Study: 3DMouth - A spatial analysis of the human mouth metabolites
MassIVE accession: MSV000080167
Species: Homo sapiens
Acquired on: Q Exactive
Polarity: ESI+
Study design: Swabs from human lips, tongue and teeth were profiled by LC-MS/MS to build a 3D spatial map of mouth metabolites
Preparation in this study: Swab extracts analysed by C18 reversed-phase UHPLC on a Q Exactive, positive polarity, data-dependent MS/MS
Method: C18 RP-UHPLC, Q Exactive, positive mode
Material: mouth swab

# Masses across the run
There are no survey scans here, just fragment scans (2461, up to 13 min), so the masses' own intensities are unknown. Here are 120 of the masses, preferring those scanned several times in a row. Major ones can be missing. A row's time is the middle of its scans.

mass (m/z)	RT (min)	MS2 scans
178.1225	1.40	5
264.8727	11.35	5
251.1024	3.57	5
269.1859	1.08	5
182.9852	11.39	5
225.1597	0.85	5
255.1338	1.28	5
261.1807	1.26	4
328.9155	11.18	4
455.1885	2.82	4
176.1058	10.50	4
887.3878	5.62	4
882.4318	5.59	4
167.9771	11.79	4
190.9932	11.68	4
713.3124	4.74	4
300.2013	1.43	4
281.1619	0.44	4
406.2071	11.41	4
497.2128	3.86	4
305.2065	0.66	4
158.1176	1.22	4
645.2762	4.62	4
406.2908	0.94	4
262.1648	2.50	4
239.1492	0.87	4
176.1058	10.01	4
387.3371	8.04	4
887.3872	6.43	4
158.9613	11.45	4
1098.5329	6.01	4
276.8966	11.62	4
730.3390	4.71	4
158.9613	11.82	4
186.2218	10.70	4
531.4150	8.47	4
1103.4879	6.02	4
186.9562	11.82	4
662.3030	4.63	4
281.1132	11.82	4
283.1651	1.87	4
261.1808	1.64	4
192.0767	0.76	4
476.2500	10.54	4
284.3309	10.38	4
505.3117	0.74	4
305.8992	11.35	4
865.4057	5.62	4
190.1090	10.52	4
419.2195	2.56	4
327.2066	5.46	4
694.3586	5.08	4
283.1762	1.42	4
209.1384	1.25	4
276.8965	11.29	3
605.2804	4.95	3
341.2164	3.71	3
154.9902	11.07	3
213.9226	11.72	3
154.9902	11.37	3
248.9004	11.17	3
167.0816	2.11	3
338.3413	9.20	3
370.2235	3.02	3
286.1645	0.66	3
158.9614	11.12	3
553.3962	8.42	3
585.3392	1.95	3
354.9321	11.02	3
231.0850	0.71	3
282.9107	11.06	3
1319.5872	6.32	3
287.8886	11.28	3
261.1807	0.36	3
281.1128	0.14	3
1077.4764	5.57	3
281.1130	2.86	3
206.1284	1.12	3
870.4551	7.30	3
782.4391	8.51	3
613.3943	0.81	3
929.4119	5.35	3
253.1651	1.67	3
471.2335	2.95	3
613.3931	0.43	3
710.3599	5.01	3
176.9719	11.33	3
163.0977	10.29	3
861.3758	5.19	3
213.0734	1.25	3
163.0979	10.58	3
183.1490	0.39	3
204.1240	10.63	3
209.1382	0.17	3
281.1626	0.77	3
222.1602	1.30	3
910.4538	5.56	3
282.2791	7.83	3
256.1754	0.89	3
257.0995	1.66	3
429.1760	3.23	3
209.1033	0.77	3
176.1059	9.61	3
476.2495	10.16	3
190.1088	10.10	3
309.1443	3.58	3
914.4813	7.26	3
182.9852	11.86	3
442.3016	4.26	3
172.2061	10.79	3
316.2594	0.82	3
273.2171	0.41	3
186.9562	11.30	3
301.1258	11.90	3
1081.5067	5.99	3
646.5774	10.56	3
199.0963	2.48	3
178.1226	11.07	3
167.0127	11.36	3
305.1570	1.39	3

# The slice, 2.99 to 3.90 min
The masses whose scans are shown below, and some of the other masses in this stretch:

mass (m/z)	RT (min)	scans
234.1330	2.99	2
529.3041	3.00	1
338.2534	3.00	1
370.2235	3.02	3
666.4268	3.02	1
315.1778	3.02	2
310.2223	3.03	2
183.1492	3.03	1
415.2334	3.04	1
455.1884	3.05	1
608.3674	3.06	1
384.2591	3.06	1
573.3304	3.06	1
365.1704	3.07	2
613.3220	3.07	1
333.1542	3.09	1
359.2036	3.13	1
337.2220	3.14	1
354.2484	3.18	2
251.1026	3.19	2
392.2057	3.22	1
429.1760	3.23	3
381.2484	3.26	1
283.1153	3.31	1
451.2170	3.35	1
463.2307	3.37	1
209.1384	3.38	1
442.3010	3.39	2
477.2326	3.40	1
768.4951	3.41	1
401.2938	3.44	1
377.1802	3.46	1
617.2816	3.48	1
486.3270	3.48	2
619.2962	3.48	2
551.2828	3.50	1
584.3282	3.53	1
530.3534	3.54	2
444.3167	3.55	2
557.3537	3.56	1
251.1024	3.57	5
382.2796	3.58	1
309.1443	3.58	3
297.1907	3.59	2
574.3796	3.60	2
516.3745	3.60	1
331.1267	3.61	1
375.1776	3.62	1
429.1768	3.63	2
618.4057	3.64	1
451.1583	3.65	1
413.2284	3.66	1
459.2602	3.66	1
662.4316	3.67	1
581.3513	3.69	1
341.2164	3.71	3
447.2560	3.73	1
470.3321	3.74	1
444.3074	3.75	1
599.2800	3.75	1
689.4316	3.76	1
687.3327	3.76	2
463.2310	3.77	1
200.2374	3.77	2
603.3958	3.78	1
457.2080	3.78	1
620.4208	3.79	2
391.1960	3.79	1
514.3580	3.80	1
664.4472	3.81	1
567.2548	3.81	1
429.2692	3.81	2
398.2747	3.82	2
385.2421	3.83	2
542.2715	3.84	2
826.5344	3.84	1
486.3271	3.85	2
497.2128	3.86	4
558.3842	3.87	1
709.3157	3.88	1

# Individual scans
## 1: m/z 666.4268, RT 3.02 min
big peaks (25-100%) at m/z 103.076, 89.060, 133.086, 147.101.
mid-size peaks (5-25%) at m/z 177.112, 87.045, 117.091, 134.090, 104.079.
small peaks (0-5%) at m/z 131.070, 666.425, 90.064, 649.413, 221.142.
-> Likely COCCOCCOCCOCCOCCOCCOCCOCCOCCOCCOCCOCCOCCOCCO (C29H60O15, [M+NH4]+). (p = 0.72). Likely class: Organooxygen compounds.
Annotated peaks:
  m/z 666.425 C29H64NO15+ precursor
  m/z 177.112 C8H17O4+
  m/z 147.101 C7H15O3+
  m/z 133.086 C6H13O3+
  m/z 131.070 C6H11O3+
  m/z 117.091 C6H13O2+
  m/z 103.076 C5H11O2+
  m/z 89.060 C4H9O2+
  m/z 87.045 C4H7O2+
Structure candidates for C29H60O15 [M+NH4]+, most likely first:
  0.72 COCCOCCOCCOCCOCCOCCOCCOCCOCCOCCOCCOCCOCCOCCO
  0.28 not listed

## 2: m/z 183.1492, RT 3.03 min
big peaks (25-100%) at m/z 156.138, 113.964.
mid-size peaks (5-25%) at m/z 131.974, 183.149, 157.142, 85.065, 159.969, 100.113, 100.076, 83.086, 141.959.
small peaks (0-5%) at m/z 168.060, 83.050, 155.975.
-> Ion C10H19N2O+, likely [M+H]+ of C10H18N2O; structure open. (p = 0.84).
Annotated peaks:
  m/z 183.149 C10H19N2O+ precursor
  m/z 156.138 C9H18NO+ (HCN lost)
  m/z 100.113 C6H14N+ (C4H5NO lost)
  m/z 100.076 C5H10NO+ (C5H9N lost)
  m/z 85.065 C5H9O+ (C5H10N2 lost)
  m/z 83.086 C6H11+
  m/z 83.050 C5H7O+

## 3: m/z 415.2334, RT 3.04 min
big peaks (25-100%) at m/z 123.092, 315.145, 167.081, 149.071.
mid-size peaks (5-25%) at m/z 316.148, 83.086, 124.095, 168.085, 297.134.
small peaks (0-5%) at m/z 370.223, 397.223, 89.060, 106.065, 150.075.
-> Best ion formula, uncertain: C22H31N4O4+. (p = 0.78).
Annotated peaks:
  m/z 397.223 C22H29N4O3+ (H2O lost)
  m/z 315.145 C16H19N4O3+
  m/z 297.134 C16H17N4O2+
  m/z 167.081 C8H11N2O2+
  m/z 149.071 C8H9N2O+
  m/z 123.092 C7H11N2+
  m/z 83.086 C6H11+

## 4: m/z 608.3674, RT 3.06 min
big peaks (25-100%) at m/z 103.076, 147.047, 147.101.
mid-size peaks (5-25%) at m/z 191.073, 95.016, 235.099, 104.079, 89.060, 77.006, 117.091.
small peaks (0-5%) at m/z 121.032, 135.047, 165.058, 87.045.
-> Best ion formula, uncertain: C26H58NO12S+. (p = 0.85).
Annotated peaks:
  m/z 235.099 C10H19O4S+
  m/z 191.073 C8H15O3S+
  m/z 147.101 C7H15O3+
  m/z 147.047 C6H11O2S+
  m/z 121.032 C4H9O2S+
  m/z 117.091 C6H13O2+
  m/z 103.076 C5H11O2+
  m/z 95.016 C2H7O2S+
  m/z 89.060 C4H9O2+
  m/z 77.006 C2H5OS+

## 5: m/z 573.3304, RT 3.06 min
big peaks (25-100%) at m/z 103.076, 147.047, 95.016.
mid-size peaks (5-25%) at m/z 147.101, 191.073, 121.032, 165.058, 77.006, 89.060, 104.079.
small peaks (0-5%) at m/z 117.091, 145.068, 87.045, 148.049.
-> Low-mass fragments fit 89.060 C4H9O2+. Tentative formulas, best first: C26H53O11S+ 0.19.

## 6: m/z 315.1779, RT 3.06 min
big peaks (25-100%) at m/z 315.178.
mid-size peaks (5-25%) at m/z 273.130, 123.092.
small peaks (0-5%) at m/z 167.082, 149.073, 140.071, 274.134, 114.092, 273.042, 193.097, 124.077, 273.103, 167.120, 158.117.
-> The ion is C14H28NaO6+. Another ion of the same compound would help confirm this.

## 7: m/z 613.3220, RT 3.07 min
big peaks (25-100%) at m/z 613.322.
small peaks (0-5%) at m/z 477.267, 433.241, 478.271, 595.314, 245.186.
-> Best ion formula, uncertain: C26H54NaO12S+. Another ion of the same compound would help confirm this. (p = 0.83).
Annotated peaks:
  m/z 613.322 C26H54NaO12S+ precursor
  m/z 595.314 C26H52NaO11S+ (H2O lost)

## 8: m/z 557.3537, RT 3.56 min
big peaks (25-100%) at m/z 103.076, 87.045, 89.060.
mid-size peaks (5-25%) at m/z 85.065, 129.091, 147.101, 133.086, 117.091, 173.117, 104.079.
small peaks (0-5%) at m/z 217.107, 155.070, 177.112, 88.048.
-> [M+H]+ of C26H52O12; best candidate, uncertain: C=CCOCCOCCOCCOCCOCCOCCOCCOCCOCCOCCOCCOC. (p = 0.61). Likely class: Organooxygen compounds.
Annotated peaks:
  m/z 217.107 C10H17O5+
  m/z 173.117 C9H17O3+
  m/z 147.101 C7H15O3+
  m/z 133.086 C6H13O3+
  m/z 129.091 C7H13O2+
  m/z 117.091 C6H13O2+
  m/z 103.076 C5H11O2+
  m/z 89.060 C4H9O2+
  m/z 87.045 C4H7O2+
  m/z 85.065 C5H9O+
Structure candidates for C26H52O12 [M+H]+, most likely first:
  0.61 C=CCOCCOCCOCCOCCOCCOCCOCCOCCOCCOCCOCCOC
  0.06 COCCOCCOCCOCCOCCOCCOCCOCCOCCOCCOC1CCCCO1
  0.03 C=COCCCOCCOCCOCCOCCOCCOCCOCCOCCOCCOCCOC
  0.30 not listed

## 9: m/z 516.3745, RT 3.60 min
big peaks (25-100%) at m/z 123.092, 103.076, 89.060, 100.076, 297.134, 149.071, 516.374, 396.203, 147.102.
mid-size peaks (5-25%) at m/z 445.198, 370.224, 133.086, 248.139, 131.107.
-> The ion is C24H54NO10+. (p = 0.91). Likely class: Organooxygen compounds.
Annotated peaks:
  m/z 516.374 C24H54NO10+ precursor
  m/z 147.102 C7H15O3+
  m/z 133.086 C6H13O3+
  m/z 131.107 C7H15O2+
  m/z 103.076 C5H11O2+
  m/z 89.060 C4H9O2+

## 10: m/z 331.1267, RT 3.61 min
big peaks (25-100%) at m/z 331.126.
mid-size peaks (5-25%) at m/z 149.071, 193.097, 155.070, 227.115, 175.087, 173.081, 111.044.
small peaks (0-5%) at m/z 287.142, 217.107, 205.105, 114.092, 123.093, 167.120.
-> Ion C15H20N2NaO5+, likely [M+Na]+ of C15H20N2O5; structure open. Another ion of the same compound would help confirm this. (p = 0.84).
Annotated peaks:
  m/z 331.126 C15H20N2NaO5+ precursor
  m/z 227.115 C12H16N2NaO+
  m/z 217.107 C10H17O5+
  m/z 175.087 C10H11N2O+
  m/z 173.081 C8H13O4+
  m/z 149.071 C8H9N2O+
  m/z 123.093 C7H11N2+
  m/z 114.092 C6H12NO+
  m/z 111.044 C6H7O2+

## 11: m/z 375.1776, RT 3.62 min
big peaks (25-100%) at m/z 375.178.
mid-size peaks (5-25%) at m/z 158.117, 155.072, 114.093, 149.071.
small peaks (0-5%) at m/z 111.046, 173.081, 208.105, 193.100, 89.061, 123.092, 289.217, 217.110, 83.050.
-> Best ion formula, uncertain: C16H32KO7+. Another ion of the same compound would help confirm this.

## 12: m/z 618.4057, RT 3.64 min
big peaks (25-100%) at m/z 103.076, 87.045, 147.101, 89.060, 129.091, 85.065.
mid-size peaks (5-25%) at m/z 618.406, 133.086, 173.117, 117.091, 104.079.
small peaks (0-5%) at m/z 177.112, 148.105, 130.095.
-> [M+NH4]+ of C28H56O13; best candidate, uncertain: C=CCOCCOCCOCCOCCOCCOCCOCCOCCOCCOCCOCCOCCOC. (p = 0.58). Likely class: Organooxygen compounds.
Annotated peaks:
  m/z 618.406 C28H60NO13+ precursor
  m/z 177.112 C8H17O4+
  m/z 173.117 C9H17O3+
  m/z 147.101 C7H15O3+
  m/z 133.086 C6H13O3+
  m/z 129.091 C7H13O2+
  m/z 117.091 C6H13O2+
  m/z 103.076 C5H11O2+
  m/z 89.060 C4H9O2+
  m/z 87.045 C4H7O2+
  m/z 85.065 C5H9O+
Structure candidates for C28H56O13 [M+NH4]+, most likely first:
  0.58 C=CCOCCOCCOCCOCCOCCOCCOCCOCCOCCOCCOCCOCCOC
  0.05 COCCOCCOCCOCCOCCOCCOCCOCCOCCOCCOCCOC1CCCCO1
  0.03 C=COCCCOCCOCCOCCOCCOCCOCCOCCOCCOCCOCCOCCOC
  0.34 not listed

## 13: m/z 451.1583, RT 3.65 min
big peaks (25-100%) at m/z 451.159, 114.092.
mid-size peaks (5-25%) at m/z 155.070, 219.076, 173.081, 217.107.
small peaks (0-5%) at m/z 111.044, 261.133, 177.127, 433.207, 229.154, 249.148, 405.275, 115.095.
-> Tentative formulas, best first: C17H27N2O12+ 0.09.

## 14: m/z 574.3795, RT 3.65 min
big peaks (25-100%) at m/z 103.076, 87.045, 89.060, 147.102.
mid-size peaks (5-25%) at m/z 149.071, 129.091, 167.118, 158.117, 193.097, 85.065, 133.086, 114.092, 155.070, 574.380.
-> Elutes with scan 8, and together they fit one molecule, C26H52O12, as [M+H]+ there and [M+NH4]+ here. That would make the ion C26H56NO12+.
Annotated peaks:
  m/z 574.380 C26H56NO12+ precursor
  m/z 158.117 C8H16NO2+
  m/z 147.102 C7H15O3+
  m/z 133.086 C6H13O3+
  m/z 129.091 C7H13O2+
  m/z 103.076 C5H11O2+
  m/z 89.060 C4H9O2+
  m/z 87.045 C4H7O2+
  m/z 85.065 C5H9O+

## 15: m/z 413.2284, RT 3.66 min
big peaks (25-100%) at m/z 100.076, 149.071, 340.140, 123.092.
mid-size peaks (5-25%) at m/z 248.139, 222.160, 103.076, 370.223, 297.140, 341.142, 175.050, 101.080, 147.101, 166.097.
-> Best ion formula, uncertain: C21H29N6O3+. (p = 0.76).
Annotated peaks:
  m/z 370.223 C20H28N5O2+ (HNCO lost)
  m/z 340.140 C17H18N5O3+ (C4H11N lost)
  m/z 248.139 C13H18N3O2+
  m/z 222.160 C12H20N3O+
  m/z 175.050 C9H7N2O2+
  m/z 166.097 C8H12N3O+
  m/z 149.071 C8H9N2O+
  m/z 147.101 C7H15O3+
  m/z 123.092 C7H11N2+
  m/z 103.076 C5H11O2+
  m/z 100.076 C5H10NO+

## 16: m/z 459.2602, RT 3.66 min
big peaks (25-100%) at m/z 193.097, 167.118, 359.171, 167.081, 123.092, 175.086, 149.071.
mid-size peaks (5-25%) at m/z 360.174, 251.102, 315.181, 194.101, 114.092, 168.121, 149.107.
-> Tentative formulas, best first: C24H35N4O5+ 0.21.

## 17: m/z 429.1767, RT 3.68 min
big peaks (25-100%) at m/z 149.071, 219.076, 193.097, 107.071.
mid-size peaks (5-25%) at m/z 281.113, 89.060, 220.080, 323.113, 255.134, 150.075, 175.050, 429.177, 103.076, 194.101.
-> Best ion formula, uncertain: C21H25N4O6+. (p = 0.56).
Annotated peaks:
  m/z 429.177 C21H25N4O6+ precursor
  m/z 323.113 C17H15N4O3+
  m/z 281.113 C13H17N2O5+
  m/z 255.134 C12H19N2O4+
  m/z 219.076 C11H11N2O3+
  m/z 193.097 C10H13N2O2+
  m/z 175.050 C9H7N2O2+
  m/z 149.071 C8H9N2O+
  m/z 107.071 C4H11O3+
  m/z 103.076 C5H11O2+
Structure candidates for C21H24N4O6 [M+H]+, most likely first:
  0.14 Cc1ccc(NC(=O)Nc2ccc(C)c(NC(=O)OCCOCCO)c2)cc1N=C=O (in silico)
  0.86 not listed

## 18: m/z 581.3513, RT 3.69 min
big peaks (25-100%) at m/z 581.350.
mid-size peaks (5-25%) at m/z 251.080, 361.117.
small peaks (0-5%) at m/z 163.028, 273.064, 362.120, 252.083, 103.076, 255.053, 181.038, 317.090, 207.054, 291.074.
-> The ion is C26H54NaO12+. Another ion of the same compound would help confirm this.

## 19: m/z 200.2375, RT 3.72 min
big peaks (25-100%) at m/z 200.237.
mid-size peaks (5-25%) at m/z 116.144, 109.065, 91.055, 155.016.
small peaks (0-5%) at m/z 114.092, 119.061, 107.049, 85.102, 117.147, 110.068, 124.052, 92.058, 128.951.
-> The ion is C13H30N+.

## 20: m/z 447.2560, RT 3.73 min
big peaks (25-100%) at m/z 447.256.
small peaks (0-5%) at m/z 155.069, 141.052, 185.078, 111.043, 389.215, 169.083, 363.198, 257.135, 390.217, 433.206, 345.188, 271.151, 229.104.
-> Ion C20H40NaO9+, likely [M+Na]+ of C20H40O9; structure open. (p = 0.92). Likely class: Organooxygen compounds.
Annotated peaks:
  m/z 447.256 C20H40NaO9+ precursor
  m/z 363.198 C15H32NaO8+ (C5H8O lost)
  m/z 271.151 C12H24NaO5+
  m/z 257.135 C11H22NaO5+
  m/z 229.104 C9H18NaO5+
  m/z 185.078 C7H14NaO4+
  m/z 169.083 C7H14NaO3+
  m/z 141.052 C5H10NaO3+

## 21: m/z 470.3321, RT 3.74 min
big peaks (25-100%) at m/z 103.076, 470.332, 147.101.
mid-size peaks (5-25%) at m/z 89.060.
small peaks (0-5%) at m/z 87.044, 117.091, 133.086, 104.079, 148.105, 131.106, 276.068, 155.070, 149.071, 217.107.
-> Best ion formula, uncertain: C22H48NO9+. Another ion of the same compound would help confirm this. (p = 0.76).
Annotated peaks:
  m/z 470.332 C22H48NO9+ precursor
  m/z 147.101 C7H15O3+
  m/z 133.086 C6H13O3+
  m/z 117.091 C6H13O2+
  m/z 103.076 C5H11O2+
  m/z 89.060 C4H9O2+
  m/z 87.044 C4H7O2+

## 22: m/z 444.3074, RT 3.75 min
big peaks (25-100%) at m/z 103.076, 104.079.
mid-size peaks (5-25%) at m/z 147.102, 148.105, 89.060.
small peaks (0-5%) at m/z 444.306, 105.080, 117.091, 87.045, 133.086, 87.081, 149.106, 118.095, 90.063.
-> Ion C20H44NO9+, likely [M+NH4]+ of C20H40O9; structure open. The selected precursor is its M+2 isotope peak. (p = 0.70)

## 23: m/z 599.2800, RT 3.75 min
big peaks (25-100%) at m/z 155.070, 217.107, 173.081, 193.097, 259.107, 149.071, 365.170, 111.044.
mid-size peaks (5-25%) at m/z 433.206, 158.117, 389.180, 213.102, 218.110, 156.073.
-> Tentative formulas, best first: C28H43N2O12+ 0.62. Assuming C28H43N2O12+: assigned ions: 365.170 C18H25N2O6+, 259.107 C14H15N2O3+, 217.107 C10H17O5+, 213.102 C13H13N2O+, 193.097 C10H13N2O2+, 173.081 C8H13O4+, 158.117 C8H16NO2+, 149.071 C8H9N2O+, 111.044 C6H7O2+.

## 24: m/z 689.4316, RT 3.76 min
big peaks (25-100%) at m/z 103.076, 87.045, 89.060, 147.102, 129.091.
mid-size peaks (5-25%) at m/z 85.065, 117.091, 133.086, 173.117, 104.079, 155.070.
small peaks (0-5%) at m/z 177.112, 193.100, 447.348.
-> Best ion formula, uncertain: C32H65O15+. (p = 0.86).
Annotated peaks:
  m/z 177.112 C8H17O4+
  m/z 173.117 C9H17O3+
  m/z 147.102 C7H15O3+
  m/z 133.086 C6H13O3+
  m/z 129.091 C7H13O2+
  m/z 117.091 C6H13O2+
  m/z 103.076 C5H11O2+
  m/z 89.060 C4H9O2+
  m/z 87.045 C4H7O2+
  m/z 85.065 C5H9O+

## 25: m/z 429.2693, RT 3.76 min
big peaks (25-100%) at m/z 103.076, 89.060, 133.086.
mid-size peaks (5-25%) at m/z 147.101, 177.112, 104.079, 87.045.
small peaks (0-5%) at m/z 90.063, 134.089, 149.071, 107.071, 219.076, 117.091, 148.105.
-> Likely nonaethylene glycol monomethyl ether, COCCOCCOCCOCCOCCOCCOCCOCCOCCO (C19H40O10, [M+H]+). (p = 0.76). Likely class: Organooxygen compounds.
Annotated peaks:
  m/z 177.112 C8H17O4+
  m/z 147.101 C7H15O3+
  m/z 133.086 C6H13O3+
  m/z 103.076 C5H11O2+
  m/z 89.060 C4H9O2+
  m/z 87.045 C4H7O2+
Structure candidates for C19H40O10 [M+H]+, most likely first:
  0.76 nonaethylene glycol monomethyl ether, COCCOCCOCCOCCOCCOCCOCCOCCOCCO
  0.24 not listed

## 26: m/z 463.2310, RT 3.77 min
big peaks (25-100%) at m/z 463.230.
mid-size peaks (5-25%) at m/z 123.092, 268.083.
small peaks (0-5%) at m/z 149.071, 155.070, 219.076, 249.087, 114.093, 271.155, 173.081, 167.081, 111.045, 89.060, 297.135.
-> Elutes with scan 20, and the two masses fit one molecule, C20H40O9, as [M+Na]+ there and [M+K]+ here. That would make the ion C20H40KO9+.

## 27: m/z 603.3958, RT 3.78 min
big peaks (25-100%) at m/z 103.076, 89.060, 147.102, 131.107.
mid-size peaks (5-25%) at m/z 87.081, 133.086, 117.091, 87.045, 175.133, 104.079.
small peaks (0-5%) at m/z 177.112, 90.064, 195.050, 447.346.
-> Best ion formula, uncertain: C28H59O13+. (p = 0.79). Likely class: Organooxygen compounds.
Annotated peaks:
  m/z 177.112 C8H17O4+
  m/z 175.133 C9H19O3+
  m/z 147.102 C7H15O3+
  m/z 133.086 C6H13O3+
  m/z 131.107 C7H15O2+
  m/z 117.091 C6H13O2+
  m/z 103.076 C5H11O2+
  m/z 89.060 C4H9O2+
  m/z 87.081 C5H11O+
  m/z 87.045 C4H7O2+

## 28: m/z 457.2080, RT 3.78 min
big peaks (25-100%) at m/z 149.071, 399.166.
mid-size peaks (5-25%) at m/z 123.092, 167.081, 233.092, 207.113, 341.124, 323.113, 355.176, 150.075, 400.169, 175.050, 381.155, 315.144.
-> The ion is C20H34NaO10+. Another ion of the same compound would help confirm this. Some main peaks are unassigned, so the spectrum may be mixed.

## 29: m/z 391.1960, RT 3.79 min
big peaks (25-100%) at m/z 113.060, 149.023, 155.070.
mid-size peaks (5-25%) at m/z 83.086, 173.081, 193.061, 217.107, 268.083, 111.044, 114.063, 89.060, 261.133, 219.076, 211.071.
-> Best ion formula, uncertain: C18H31O9+. Another ion of the same compound would help confirm this. (p = 0.57).
Annotated peaks:
  m/z 261.133 C12H21O6+
  m/z 217.107 C10H17O5+
  m/z 173.081 C8H13O4+
  m/z 149.023 C8H5O3+
  m/z 113.060 C6H9O2+
  m/z 111.044 C6H7O2+
  m/z 89.060 C4H9O2+
  m/z 83.086 C6H11+

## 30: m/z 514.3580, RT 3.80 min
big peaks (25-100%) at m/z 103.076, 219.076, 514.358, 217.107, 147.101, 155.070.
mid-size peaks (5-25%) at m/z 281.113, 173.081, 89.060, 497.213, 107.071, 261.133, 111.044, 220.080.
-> Best ion formula, uncertain: C24H52NO10+. Another ion of the same compound would help confirm this. (p = 0.80).
Annotated peaks:
  m/z 514.358 C24H52NO10+ precursor
  m/z 261.133 C12H21O6+
  m/z 217.107 C10H17O5+
  m/z 173.081 C8H13O4+
  m/z 147.101 C7H15O3+
  m/z 111.044 C6H7O2+
  m/z 107.071 C4H11O3+
  m/z 103.076 C5H11O2+
  m/z 89.060 C4H9O2+

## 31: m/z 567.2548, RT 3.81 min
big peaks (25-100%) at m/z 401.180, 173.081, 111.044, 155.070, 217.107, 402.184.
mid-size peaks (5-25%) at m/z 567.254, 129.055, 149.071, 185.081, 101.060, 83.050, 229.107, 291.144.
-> Tentative formulas, best first: C27H39N2O11+ 0.22.

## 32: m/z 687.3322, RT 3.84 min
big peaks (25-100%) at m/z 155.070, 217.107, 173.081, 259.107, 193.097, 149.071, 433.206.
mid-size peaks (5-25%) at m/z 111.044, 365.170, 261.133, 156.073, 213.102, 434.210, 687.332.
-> Best ion formula, uncertain: C32H51N2O14+. (p = 0.85).
Annotated peaks:
  m/z 687.332 C32H51N2O14+ precursor
  m/z 365.170 C18H25N2O6+
  m/z 261.133 C12H21O6+
  m/z 259.107 C14H15N2O3+
  m/z 217.107 C10H17O5+
  m/z 213.102 C13H13N2O+
  m/z 193.097 C10H13N2O2+
  m/z 173.081 C8H13O4+
  m/z 149.071 C8H9N2O+
  m/z 111.044 C6H7O2+

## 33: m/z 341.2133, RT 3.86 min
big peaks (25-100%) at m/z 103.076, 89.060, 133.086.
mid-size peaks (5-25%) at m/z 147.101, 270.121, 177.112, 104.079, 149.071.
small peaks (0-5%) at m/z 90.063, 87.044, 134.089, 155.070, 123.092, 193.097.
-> Tentatively COCCOCCOCCOCCOCCOCCOCCO or a related isomer (C15H32O8, [M+H]+). (p = 0.52). Likely class: Organooxygen compounds.
Annotated peaks:
  m/z 177.112 C8H17O4+
  m/z 147.101 C7H15O3+
  m/z 133.086 C6H13O3+
  m/z 103.076 C5H11O2+
  m/z 89.060 C4H9O2+
Structure candidates for C15H32O8 [M+H]+, most likely first:
  0.49 COCCOCCOCCOCCOCCOCCOCCO
  0.51 not listed

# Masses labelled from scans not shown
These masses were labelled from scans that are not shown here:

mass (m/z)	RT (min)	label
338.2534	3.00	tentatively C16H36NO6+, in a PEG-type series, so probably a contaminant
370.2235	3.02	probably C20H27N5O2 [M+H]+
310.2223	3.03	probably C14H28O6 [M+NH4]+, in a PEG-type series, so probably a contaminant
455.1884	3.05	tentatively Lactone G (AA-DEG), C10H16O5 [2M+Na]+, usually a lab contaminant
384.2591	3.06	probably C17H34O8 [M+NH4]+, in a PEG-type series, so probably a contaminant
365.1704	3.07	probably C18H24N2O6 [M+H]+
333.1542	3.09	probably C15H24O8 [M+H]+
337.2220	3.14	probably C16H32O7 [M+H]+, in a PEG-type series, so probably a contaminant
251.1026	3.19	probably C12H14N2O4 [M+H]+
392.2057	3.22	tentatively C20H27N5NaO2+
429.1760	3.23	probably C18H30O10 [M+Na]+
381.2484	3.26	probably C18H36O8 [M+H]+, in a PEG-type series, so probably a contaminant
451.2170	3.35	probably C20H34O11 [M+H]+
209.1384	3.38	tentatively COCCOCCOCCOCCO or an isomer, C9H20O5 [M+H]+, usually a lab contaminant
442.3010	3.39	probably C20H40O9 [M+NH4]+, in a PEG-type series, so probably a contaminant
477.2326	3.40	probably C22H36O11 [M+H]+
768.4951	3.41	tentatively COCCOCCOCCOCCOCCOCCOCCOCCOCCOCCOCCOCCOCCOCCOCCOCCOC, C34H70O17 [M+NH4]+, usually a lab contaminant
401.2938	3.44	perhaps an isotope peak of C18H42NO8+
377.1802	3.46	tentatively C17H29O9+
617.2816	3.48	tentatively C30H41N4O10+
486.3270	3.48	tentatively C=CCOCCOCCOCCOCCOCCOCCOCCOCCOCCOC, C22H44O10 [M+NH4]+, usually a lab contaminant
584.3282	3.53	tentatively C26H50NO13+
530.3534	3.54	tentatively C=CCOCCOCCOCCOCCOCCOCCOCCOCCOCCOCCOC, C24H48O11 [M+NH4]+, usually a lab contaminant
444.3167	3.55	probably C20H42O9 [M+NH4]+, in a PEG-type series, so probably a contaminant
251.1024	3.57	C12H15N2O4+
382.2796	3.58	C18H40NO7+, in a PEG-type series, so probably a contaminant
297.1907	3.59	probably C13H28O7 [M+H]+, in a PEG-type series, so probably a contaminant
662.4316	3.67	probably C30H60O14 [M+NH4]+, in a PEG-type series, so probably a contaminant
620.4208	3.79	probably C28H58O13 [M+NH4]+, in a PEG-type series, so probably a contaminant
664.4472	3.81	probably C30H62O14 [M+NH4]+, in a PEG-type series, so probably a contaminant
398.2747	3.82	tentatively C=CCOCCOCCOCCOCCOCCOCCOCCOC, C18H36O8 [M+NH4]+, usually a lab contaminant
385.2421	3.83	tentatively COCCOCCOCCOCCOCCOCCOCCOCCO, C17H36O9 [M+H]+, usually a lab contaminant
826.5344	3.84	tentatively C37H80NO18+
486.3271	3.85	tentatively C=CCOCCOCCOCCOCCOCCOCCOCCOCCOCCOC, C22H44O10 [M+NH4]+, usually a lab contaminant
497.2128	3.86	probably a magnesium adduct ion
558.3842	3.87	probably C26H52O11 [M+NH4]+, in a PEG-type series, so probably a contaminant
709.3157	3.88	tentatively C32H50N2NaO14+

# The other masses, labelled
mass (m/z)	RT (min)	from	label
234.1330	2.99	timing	probably [M+NH4]+ of the molecule that gives 455.1884 (tentatively Lactone G (AA-DEG)), usually a lab contaminant
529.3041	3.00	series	likely an ethoxylated polymer, in a series with steps of C2H4O
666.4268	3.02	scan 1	likely COCCOCCOCCOCCOCCOCCOCCOCCOCCOCCOCCOCCOCCOCCO, C29H60O15 [M+NH4]+, usually a lab contaminant
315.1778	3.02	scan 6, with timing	probably [M+Na]+ of the molecule that gives 310.2223 (C14H28O6), in a PEG-type series, so probably a contaminant
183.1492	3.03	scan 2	probably C10H18N2O [M+H]+
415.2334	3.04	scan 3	tentatively C22H31N4O4+
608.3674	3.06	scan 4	tentatively C26H58NO12S+, in a PEG-type series, so probably a contaminant
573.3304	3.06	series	likely an ethoxylated polymer, in a series with steps of C2H4O
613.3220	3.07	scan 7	tentatively C26H54NaO12S+
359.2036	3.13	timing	probably [M+Na]+ of the molecule that gives 337.2220 (C16H32O7), in a PEG-type series, so probably a contaminant
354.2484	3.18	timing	probably [M+NH4]+ of the molecule that gives 337.2220 (C16H32O7), in a PEG-type series, so probably a contaminant
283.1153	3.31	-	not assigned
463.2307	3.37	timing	probably [M+K]+ of the molecule that gives 442.3010 (C20H40O9), in a PEG-type series, so probably a contaminant
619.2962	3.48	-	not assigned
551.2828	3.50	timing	probably [M+K]+ of the molecule that gives 530.3534 (tentatively C=CCOCCOCCOCCOCCOCCOCCOCCOCCOCCOCCOC), usually a lab contaminant
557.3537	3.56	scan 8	tentatively C=CCOCCOCCOCCOCCOCCOCCOCCOCCOCCOCCOCCOC, C26H52O12 [M+H]+, usually a lab contaminant
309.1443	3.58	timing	probably [M+H]+ of the molecule that gives 331.1267 (C15H20N2O5)
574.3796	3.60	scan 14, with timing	probably [M+NH4]+ of the molecule that gives 557.3537 (tentatively C=CCOCCOCCOCCOCCOCCOCCOCCOCCOCCOCCOCCOC), usually a lab contaminant
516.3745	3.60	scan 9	C24H54NO10+
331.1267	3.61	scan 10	probably C15H20N2O5 [M+Na]+
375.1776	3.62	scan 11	tentatively C16H32KO7+
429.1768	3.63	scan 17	tentatively C21H25N4O6+
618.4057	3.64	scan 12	tentatively C=CCOCCOCCOCCOCCOCCOCCOCCOCCOCCOCCOCCOCCOC, C28H56O13 [M+NH4]+, usually a lab contaminant
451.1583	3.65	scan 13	not assigned
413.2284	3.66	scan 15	tentatively C21H29N6O3+
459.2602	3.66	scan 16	not assigned
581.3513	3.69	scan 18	probably C26H54NaO12+
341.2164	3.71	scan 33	tentatively COCCOCCOCCOCCOCCOCCOCCO or an isomer, C15H32O8 [M+H]+, usually a lab contaminant
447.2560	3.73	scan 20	probably C20H40O9 [M+Na]+
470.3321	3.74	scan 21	tentatively C22H48NO9+, in a PEG-type series, so probably a contaminant
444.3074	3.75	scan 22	perhaps an isotope peak of C20H44NO9+
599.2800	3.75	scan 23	not assigned
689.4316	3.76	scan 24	tentatively C32H65O15+, in a PEG-type series, so probably a contaminant
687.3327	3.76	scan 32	tentatively C32H51N2O14+
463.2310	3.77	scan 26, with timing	probably [M+K]+ of the molecule that gives 447.2560 (C20H40O9)
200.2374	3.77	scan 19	probably C13H30N+
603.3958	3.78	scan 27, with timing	probably [M+H]+ of the molecule that gives 620.4208 (C28H58O13), in a PEG-type series, so probably a contaminant
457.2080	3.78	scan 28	probably C20H34NaO10+ (the spectrum may be mixed)
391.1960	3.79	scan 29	tentatively C18H31O9+
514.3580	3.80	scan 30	tentatively C24H52NO10+, in a PEG-type series, so probably a contaminant
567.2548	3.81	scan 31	not assigned
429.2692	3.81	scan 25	likely nonaethylene glycol monomethyl ether, C19H40O10 [M+H]+, usually a lab contaminant
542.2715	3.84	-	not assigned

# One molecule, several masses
- At 3.03 min, 2 masses probably come from one molecule, C14H28O6, in a PEG-type series, so probably a contaminant: 310.2223 [M+NH4]+ and 315.1778 [M+Na]+.
- At 3.05 min, 2 masses probably come from one molecule, tentatively Lactone G (AA-DEG) (C10H16O5), usually a lab contaminant: 455.1884 [2M+Na]+ and 234.1330 [M+NH4]+.
- At 3.14 min, 3 masses probably come from one molecule, C16H32O7, in a PEG-type series, so probably a contaminant: 337.2220 [M+H]+, 359.2036 [M+Na]+ and 354.2484 [M+NH4]+.
- At 3.39 min, 2 masses probably come from one molecule, C20H40O9, in a PEG-type series, so probably a contaminant: 442.3010 [M+NH4]+ and 463.2307 [M+K]+.
- At 3.54 min, 2 masses probably come from one molecule, tentatively C=CCOCCOCCOCCOCCOCCOCCOCCOCCOCCOCCOC (C24H48O11), usually a lab contaminant: 530.3534 [M+NH4]+ and 551.2828 [M+K]+.
- At 3.56 min, 2 masses probably come from one molecule, tentatively C=CCOCCOCCOCCOCCOCCOCCOCCOCCOCCOCCOCCOC (C26H52O12), usually a lab contaminant: 557.3537 [M+H]+ and 574.3796 [M+NH4]+.
- At 3.61 min, 2 masses probably come from one molecule, C15H20N2O5: 331.1267 [M+Na]+ and 309.1443 [M+H]+.
- At 3.73 min, 2 masses probably come from one molecule, C20H40O9: 447.2560 [M+Na]+ and 463.2310 [M+K]+.
- At 3.79 min, 2 masses probably come from one molecule, C28H58O13, in a PEG-type series, so probably a contaminant: 620.4208 [M+NH4]+ and 603.3958 [M+H]+.